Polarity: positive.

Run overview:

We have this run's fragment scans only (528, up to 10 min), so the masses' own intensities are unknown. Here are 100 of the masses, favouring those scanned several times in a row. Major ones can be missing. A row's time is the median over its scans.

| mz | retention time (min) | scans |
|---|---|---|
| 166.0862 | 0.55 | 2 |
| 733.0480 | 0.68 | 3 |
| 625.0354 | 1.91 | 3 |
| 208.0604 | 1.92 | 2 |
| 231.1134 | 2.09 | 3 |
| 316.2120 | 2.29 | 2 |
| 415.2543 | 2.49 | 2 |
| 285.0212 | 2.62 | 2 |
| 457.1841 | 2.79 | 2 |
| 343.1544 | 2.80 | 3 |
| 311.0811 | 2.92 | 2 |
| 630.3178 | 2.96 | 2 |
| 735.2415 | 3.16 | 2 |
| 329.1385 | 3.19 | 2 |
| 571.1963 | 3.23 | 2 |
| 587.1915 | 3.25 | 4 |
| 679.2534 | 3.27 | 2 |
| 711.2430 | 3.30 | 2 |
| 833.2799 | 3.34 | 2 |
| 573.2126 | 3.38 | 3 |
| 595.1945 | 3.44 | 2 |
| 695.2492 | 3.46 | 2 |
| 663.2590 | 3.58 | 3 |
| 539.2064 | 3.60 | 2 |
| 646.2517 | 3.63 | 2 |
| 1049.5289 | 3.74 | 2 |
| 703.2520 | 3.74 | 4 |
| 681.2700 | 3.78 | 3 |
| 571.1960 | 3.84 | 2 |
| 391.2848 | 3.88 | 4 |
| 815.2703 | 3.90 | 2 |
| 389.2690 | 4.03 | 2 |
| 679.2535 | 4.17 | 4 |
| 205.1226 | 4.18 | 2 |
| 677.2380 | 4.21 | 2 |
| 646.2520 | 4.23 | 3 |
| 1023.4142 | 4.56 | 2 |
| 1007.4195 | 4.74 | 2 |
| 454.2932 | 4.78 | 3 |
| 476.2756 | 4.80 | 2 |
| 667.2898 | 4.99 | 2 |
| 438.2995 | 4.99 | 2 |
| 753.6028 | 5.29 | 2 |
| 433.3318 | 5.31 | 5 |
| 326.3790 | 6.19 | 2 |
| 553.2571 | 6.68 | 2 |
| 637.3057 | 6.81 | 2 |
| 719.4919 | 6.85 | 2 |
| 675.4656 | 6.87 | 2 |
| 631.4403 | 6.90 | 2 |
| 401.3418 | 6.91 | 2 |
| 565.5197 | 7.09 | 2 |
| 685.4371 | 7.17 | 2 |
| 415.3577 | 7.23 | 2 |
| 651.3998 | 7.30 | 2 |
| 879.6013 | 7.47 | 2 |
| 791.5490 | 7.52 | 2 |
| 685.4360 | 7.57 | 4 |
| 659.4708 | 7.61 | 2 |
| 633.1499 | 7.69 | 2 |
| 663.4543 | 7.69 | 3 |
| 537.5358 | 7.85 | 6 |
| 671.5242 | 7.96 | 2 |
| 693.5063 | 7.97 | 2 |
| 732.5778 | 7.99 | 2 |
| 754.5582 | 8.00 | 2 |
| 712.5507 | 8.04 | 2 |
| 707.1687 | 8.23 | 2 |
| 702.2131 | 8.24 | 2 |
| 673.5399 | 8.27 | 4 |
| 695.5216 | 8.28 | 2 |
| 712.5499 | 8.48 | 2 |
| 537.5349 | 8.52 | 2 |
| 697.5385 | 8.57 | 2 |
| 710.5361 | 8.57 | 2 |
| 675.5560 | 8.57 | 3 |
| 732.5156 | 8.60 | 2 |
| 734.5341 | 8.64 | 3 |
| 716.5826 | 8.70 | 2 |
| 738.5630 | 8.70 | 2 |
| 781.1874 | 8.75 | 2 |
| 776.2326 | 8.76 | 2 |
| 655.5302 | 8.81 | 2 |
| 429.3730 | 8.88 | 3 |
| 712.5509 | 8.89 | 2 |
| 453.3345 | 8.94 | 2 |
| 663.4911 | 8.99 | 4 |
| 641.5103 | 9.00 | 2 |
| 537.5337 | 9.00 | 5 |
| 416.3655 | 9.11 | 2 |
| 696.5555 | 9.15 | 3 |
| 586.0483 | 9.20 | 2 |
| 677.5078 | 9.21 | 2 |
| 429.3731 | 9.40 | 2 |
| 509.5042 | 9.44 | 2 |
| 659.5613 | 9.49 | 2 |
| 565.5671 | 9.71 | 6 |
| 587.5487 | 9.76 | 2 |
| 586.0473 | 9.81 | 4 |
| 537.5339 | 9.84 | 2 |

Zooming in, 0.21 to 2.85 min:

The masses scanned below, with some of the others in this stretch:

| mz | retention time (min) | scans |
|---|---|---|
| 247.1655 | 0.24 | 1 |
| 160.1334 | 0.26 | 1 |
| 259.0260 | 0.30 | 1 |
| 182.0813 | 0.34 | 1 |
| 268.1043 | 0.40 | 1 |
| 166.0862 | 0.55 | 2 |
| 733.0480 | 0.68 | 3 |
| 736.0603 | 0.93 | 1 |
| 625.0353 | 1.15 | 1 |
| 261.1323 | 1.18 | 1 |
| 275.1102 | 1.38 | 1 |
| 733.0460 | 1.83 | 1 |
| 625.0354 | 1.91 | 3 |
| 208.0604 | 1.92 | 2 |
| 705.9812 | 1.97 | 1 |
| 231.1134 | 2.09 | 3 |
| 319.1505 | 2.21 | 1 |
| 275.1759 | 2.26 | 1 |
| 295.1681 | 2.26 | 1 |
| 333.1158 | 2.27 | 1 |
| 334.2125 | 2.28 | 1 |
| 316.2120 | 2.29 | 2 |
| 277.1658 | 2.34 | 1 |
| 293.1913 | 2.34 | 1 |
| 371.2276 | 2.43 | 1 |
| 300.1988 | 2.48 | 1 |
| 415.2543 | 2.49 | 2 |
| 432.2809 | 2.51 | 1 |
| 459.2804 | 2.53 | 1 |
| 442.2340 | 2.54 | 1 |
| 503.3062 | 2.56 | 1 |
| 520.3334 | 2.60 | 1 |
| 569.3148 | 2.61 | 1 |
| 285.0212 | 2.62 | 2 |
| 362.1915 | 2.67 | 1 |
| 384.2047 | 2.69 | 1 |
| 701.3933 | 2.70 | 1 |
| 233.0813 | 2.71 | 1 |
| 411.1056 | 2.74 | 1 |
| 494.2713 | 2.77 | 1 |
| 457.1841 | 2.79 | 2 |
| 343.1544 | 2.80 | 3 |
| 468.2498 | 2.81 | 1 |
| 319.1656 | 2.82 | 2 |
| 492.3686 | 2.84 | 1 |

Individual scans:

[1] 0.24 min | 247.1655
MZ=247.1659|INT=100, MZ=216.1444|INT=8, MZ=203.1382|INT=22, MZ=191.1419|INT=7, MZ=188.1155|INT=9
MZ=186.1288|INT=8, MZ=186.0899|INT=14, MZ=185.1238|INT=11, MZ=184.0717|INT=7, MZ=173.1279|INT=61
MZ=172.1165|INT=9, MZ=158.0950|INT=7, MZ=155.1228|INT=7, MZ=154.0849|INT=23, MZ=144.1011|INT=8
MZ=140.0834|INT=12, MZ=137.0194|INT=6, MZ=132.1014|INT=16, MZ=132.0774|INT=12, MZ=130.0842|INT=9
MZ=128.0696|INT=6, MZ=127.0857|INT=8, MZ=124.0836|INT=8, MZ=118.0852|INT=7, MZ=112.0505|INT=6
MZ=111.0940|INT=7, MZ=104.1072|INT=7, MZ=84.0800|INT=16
Best ion formula, uncertain: C11H23N2O4+.

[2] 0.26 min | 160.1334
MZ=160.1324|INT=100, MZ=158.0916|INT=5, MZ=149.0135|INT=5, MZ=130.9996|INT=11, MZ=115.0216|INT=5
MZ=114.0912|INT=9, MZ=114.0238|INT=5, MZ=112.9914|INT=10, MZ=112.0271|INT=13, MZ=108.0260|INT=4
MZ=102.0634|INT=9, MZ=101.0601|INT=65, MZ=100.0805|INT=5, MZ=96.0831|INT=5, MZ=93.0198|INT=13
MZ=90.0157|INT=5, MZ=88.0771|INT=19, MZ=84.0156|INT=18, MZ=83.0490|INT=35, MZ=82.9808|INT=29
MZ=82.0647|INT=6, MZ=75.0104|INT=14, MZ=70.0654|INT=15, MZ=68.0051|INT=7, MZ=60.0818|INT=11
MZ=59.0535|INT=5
Ion formula C8H18NO2+; adduct and structure open.

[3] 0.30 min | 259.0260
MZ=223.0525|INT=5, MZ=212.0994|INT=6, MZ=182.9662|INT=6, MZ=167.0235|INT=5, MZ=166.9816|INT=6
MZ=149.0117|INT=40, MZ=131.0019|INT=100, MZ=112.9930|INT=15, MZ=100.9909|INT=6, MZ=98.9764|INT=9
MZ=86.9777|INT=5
Likely metal adduct ion. Confidence 0.82.

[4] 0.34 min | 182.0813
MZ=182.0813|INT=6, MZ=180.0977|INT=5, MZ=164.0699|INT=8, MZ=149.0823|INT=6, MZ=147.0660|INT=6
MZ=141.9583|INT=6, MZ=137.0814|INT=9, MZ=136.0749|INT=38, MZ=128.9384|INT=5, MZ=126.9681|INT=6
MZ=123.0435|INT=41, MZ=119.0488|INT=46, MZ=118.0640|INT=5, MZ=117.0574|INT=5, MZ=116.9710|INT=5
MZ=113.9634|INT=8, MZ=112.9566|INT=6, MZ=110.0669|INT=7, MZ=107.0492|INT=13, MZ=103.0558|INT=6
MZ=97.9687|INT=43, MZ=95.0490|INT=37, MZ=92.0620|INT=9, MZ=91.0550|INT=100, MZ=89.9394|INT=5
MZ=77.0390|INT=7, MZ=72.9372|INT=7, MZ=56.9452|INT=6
[M+H]+ of C9H11NO3, probably Tyrosine, NC(Cc1ccc(O)cc1)C(=O)O. This scan alone may not settle the call. Confidence 0.85.
Assigned peaks: 77.0390: C6H5+ phenyl; 91.0550: C7H7+ benzyl/tropylium; 95.0490: C6H7O+ from *c1ccc(O)cc1; 107.0492: C7H7O+ hydroxybenzyl; 119.0488: C8H7O+; 123.0435: C7H7O2+; 136.0749: C8H10NO+ tyrosine immonium; 164.0699: C9H10NO2+; 182.0813: C9H12NO3+ (precursor)
Chance of each structure for C9H11NO3 [M+H]+: Tyrosine, NC(Cc1ccc(O)cc1)C(=O)O: 0.85; not listed: 0.15

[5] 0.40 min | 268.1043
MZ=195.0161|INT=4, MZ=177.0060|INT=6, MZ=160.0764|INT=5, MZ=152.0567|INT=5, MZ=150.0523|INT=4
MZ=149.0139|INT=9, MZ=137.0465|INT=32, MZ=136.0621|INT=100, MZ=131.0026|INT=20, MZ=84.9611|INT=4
[M+H]+ of C10H13N5O4; best candidate, uncertain: Adenosine, Nc1ncnc2c1ncn2C1OC(CO)C(O)C1O. Confidence 0.66. Class: Purine nucleosides.
Assigned peaks: 136.0621: C5H6N5+; 137.0465: C5H5N4O+; 152.0567: C5H6N5O+
Chance of each structure for C10H13N5O4 [M+H]+: Adenosine, Nc1ncnc2c1ncn2C1OC(CO)C(O)C1O: 0.66; not listed: 0.34

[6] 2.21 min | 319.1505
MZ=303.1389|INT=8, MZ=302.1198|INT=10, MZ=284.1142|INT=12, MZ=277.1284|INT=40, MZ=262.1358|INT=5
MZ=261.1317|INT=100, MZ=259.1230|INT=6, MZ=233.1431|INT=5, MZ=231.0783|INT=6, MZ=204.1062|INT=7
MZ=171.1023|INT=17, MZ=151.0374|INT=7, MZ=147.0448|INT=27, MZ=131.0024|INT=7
Best ion formula, uncertain: C14H19N6O3+. This scan alone may not settle the call.

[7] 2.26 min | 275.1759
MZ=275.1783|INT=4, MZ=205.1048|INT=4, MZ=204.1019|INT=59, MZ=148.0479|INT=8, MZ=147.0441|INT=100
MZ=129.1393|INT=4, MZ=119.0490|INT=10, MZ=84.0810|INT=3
[M+H]+ of C16H22N2O2, probably O=C(C=Cc1ccc(O)cc1)NCCCN1CCCC1. Confidence 0.74. Class: Cinnamic acids and derivatives.
Assigned peaks: 119.0490: C8H7O+ from *C=Cc1ccc(O)cc1; 147.0441: C9H7O2+ coumaroyl acylium; 204.1019: C12H14NO2+ from *CCCNC(=O)C=Cc1ccc(O)cc1; 275.1783: C16H23N2O2+ (precursor)
Chance of each structure for C16H22N2O2 [M+H]+: O=C(C=Cc1ccc(O)cc1)NCCCN1CCCC1: 0.74; not listed: 0.26

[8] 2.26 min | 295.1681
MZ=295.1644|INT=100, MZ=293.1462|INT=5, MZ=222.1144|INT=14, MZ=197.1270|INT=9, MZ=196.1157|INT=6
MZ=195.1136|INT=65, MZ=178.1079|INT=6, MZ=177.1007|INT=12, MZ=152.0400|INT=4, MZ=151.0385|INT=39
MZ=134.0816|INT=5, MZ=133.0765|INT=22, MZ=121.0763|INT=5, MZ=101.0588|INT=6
Low-mass fragments fit 133.0765 C8H9N2+, 121.0763 C7H9N2+. No confident formula. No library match.

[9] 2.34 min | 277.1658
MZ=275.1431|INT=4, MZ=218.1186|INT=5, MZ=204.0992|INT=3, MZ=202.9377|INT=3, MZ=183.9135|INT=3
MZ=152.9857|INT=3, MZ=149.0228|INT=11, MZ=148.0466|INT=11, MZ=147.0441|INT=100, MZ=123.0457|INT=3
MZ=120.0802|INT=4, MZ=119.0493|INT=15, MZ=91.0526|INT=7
[M+H]+ of C14H20N4O2, probably Coumaroyl agmatine, NC(N)=NCCCCNC(=O)C=Cc1ccc(O)cc1. Confidence 0.81.
Assigned peaks: 119.0493: C8H7O+ from *C=Cc1ccc(O)cc1; 120.0802: C8H10N+; 147.0441: C9H7O2+ coumaroyl acylium; 218.1186: C13H16NO2+ from *CCCCNC(=O)C=Cc1ccc(O)cc1
Chance of each structure for C14H20N4O2 [M+H]+: Coumaroyl agmatine, NC(N)=NCCCCNC(=O)C=Cc1ccc(O)cc1: 0.81; not listed: 0.19

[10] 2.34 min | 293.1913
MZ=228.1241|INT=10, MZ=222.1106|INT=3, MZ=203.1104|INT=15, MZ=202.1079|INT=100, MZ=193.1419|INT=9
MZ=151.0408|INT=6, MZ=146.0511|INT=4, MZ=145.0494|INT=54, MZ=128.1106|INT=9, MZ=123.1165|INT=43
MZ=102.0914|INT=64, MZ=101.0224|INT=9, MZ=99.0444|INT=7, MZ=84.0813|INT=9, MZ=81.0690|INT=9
Low-mass fragments fit 123.1165 C9H15+, 102.0914 C5H12NO+, 84.0813 C5H10N+. No confident formula. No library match.

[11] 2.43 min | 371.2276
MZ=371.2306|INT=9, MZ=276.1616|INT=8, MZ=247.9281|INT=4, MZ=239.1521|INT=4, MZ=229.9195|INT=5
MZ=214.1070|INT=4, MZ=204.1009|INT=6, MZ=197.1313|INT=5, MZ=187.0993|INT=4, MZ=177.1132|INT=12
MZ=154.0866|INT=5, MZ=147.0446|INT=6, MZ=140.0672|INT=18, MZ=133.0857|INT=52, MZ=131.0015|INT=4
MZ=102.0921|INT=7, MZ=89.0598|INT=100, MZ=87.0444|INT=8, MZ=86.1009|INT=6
[M+H]+ of C16H34O9, probably Octaethylene glycol, OCCOCCOCCOCCOCCOCCOCCOCCO. Confidence 0.75. Class: Organooxygen compounds. This scan alone may not settle the call.
Assigned peaks: 87.0444: C4H7O2+; 89.0598: C4H9O2+ from *CCOCCO; 133.0857: C6H13O3+ from *CCOCCOCCO; 147.0446: C9H7O2+; 177.1132: C8H17O4+ from *CCOCCOCCOCCO; 371.2306: C16H35O9+ (precursor)
Chance of each structure for C16H34O9 [M+H]+: Octaethylene glycol, OCCOCCOCCOCCOCCOCCOCCOCCO: 0.75; not listed: 0.25

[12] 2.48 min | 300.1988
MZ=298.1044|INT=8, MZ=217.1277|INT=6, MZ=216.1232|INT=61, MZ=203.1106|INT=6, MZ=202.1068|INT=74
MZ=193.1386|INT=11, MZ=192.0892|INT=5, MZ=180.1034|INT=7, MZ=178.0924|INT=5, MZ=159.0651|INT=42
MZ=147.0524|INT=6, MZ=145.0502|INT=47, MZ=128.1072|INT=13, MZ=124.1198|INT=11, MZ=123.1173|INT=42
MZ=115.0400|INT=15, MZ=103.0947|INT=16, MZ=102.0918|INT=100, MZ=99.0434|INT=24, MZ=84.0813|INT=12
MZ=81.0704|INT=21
Likely magnesium adduct ion: MgC12H31NO4Na+. Confidence 0.56.

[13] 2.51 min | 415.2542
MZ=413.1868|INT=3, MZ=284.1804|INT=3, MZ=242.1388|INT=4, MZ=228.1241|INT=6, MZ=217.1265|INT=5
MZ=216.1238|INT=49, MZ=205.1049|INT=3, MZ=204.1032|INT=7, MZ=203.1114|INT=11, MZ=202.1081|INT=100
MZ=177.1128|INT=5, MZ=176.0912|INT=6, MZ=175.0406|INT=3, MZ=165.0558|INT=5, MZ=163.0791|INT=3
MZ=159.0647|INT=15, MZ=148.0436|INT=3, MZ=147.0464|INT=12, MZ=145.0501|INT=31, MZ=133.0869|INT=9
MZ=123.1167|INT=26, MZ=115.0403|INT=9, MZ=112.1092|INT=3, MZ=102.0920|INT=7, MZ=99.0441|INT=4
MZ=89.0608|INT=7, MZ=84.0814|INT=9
Best ion formula, uncertain: C18H39O10+. Some main peaks are unassigned, so the spectrum may be mixed.

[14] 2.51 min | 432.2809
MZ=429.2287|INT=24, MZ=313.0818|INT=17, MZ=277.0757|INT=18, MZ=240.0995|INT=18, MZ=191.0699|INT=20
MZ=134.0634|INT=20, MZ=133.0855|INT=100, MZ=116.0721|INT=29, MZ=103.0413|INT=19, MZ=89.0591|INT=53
Best ion formula, uncertain: C18H42NO10+. Confidence 0.66.
Assigned peaks: 89.0591: C4H9O2+; 103.0413: C7H5N+•; 133.0855: C6H13O3+; 191.0699: C11H11O3+

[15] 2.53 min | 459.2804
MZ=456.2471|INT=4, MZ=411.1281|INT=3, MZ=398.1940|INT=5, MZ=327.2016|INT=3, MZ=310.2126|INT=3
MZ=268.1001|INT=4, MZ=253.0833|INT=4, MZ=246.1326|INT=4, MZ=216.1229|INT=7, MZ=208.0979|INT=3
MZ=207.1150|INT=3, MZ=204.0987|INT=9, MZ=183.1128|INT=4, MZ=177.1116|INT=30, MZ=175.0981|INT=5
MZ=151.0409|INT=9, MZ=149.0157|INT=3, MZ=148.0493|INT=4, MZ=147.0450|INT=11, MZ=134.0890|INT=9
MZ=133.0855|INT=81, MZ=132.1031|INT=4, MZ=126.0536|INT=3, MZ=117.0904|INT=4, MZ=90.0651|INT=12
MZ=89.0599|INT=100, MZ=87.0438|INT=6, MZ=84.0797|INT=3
[M+H]+ of C20H42O11, probably decaethylene glycol, OCCOCCOCCOCCOCCOCCOCCOCCOCCOCCO. Confidence 0.82. Class: Organooxygen compounds.
Assigned peaks: 87.0438: C4H7O2+; 89.0599: C4H9O2+ from *CCOCCO; 133.0855: C6H13O3+ from *CCOCCOCCO; 147.0450: C9H7O2+; 177.1116: C8H17O4+ from *CCOCCOCCOCCO
Chance of each structure for C20H42O11 [M+H]+: decaethylene glycol, OCCOCCOCCOCCOCCOCCOCCOCCOCCOCCO: 0.82; not listed: 0.18

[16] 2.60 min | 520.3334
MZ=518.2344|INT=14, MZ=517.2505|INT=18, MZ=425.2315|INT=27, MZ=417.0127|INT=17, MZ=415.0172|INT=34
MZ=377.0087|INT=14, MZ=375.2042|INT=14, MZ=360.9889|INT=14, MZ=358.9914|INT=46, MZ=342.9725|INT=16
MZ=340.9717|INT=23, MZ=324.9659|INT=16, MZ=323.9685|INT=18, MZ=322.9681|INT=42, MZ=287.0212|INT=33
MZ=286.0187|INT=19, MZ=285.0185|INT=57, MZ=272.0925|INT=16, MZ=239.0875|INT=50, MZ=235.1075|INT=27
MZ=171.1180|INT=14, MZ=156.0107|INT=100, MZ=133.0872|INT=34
Best ion formula, uncertain: C22H50NO12+. Some main peaks are unassigned, so the spectrum may be mixed.

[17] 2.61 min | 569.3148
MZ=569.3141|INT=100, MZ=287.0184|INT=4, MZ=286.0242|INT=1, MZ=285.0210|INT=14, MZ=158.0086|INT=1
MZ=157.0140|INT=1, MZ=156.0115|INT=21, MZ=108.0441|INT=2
Ion formula C24H50NaO13+; adduct and structure open. This ion alone may not settle the call.

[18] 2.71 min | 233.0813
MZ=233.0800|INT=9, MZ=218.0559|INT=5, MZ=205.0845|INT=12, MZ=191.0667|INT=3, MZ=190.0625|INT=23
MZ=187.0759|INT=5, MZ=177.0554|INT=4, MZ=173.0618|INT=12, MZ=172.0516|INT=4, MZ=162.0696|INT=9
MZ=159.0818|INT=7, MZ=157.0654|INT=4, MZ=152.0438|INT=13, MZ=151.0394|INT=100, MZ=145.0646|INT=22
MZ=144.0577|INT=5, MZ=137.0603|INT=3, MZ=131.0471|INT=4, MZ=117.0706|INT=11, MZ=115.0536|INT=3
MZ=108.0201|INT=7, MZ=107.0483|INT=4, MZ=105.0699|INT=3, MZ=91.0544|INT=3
Ion C13H13O4+, likely [M+H]+ of C13H12O4; structure open. Confidence 0.77.
Assigned peaks: 117.0706: C9H9+; 145.0646: C10H9O+; 151.0394: C8H7O3+; 187.0759: C12H11O2+; 190.0625: C11H10O3+•; 233.0800: C13H13O4+ (precursor)
Chance of each structure for C13H12O4 [M+H]+: 6-hydroxy-7-methoxy-2,3-dimethylnaphthalene-1,4-dione, COc1cc2c(cc1O)C(=O)C(C)=C(C)C2=O: 0.29; 5-hydroxy-7-methoxy-2,3-dimethylnaphthalene-1,4-dione, COc1cc(O)c2c(c1)C(=O)C(C)=C(C)C2=O: 0.09; CCC1=CC(=O)c2cc(OC)c(O)cc2C1=O (in silico): 0.04; COc1ccc2c(c1O)C(=O)C(C)=C(C)C2=O (in silico): 0.03; not listed: 0.55

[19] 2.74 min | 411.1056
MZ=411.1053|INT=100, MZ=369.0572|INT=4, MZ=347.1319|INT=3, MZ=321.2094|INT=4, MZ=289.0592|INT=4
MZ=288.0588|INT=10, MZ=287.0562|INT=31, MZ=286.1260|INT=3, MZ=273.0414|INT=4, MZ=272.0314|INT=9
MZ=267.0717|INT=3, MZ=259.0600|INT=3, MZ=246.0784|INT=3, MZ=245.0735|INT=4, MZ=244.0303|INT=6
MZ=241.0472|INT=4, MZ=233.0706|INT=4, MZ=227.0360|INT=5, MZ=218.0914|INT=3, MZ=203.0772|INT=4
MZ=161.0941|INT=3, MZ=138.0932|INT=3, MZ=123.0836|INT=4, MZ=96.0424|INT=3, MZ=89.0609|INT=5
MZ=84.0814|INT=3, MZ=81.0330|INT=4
Best ion formula, uncertain: C20H20NaO8+. This scan alone may not settle the call.

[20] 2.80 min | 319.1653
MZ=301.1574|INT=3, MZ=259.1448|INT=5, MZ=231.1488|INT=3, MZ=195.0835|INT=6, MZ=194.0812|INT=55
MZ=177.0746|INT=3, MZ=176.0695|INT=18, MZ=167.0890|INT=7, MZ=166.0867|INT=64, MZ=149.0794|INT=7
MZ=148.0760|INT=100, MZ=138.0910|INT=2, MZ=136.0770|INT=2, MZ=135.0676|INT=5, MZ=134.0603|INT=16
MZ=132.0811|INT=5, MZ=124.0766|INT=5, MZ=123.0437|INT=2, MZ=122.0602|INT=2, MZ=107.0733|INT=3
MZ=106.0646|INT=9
Ion C17H23N2O4+, likely [M+H]+ of C17H22N2O4; structure open. Confidence 0.88.
Assigned peaks: 106.0646: C7H8N+; 124.0766: C7H10NO+; 132.0811: C9H10N+; 134.0603: C8H8NO+; 148.0760: C9H10NO+; 166.0867: C9H12NO2+; 194.0812: C10H12NO3+; 259.1448: C15H19N2O2+

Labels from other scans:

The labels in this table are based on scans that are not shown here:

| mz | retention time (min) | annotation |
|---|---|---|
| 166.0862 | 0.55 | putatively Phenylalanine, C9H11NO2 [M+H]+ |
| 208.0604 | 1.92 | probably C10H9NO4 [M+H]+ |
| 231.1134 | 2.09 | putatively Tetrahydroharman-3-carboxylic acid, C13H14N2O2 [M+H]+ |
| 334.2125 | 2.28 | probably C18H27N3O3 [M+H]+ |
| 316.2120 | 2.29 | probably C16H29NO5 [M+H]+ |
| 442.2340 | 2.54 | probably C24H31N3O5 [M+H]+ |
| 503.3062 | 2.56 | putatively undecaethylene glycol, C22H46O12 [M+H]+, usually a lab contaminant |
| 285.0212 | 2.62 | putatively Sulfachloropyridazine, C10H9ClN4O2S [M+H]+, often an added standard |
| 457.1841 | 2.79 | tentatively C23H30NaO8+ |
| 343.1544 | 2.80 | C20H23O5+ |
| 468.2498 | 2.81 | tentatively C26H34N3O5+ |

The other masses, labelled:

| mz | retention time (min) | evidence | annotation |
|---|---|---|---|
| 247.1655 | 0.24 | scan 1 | tentatively C11H23N2O4+ |
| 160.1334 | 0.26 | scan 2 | probably C8H18NO2+ |
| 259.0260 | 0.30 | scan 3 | probably a metal adduct ion |
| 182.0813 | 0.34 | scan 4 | likely Tyrosine, C9H11NO3 [M+H]+ |
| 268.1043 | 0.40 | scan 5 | tentatively Adenosine, C10H13N5O4 [M+H]+ |
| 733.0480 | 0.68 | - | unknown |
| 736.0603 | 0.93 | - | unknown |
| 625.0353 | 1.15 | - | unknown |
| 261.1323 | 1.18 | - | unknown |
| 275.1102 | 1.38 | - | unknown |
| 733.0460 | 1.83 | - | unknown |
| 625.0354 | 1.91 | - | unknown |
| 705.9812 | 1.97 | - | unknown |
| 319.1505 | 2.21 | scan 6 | tentatively C14H19N6O3+ |
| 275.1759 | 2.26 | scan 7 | likely O=C(C=Cc1ccc(O)cc1)NCCCN1CCCC1, C16H22N2O2 [M+H]+ |
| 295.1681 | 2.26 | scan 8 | unknown |
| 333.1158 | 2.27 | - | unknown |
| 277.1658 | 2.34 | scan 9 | likely Coumaroyl agmatine, C14H20N4O2 [M+H]+ |
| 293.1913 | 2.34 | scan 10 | unknown |
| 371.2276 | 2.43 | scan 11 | likely Octaethylene glycol, C16H34O9 [M+H]+, usually a lab contaminant |
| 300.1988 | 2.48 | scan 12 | probably a magnesium adduct ion |
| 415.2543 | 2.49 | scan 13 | tentatively C18H39O10+ (the spectrum may be mixed) |
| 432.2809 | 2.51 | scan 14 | tentatively C18H42NO10+ |
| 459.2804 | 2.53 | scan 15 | likely decaethylene glycol, C20H42O11 [M+H]+, usually a lab contaminant |
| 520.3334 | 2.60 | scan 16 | tentatively C22H50NO12+ (the spectrum may be mixed) |
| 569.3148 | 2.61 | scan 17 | probably C24H50NaO13+ |
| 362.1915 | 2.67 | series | probably an ethoxylated polymer, one of a series 44.026 Da apart in neutral mass |
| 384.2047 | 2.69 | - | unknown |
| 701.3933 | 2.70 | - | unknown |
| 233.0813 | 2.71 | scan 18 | probably C13H12O4 [M+H]+ |
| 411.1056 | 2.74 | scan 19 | tentatively C20H20NaO8+ |
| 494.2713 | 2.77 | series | probably an ethoxylated polymer, one of a series 44.026 Da apart in neutral mass |
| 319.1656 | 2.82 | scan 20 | probably C17H22N2O4 [M+H]+ |
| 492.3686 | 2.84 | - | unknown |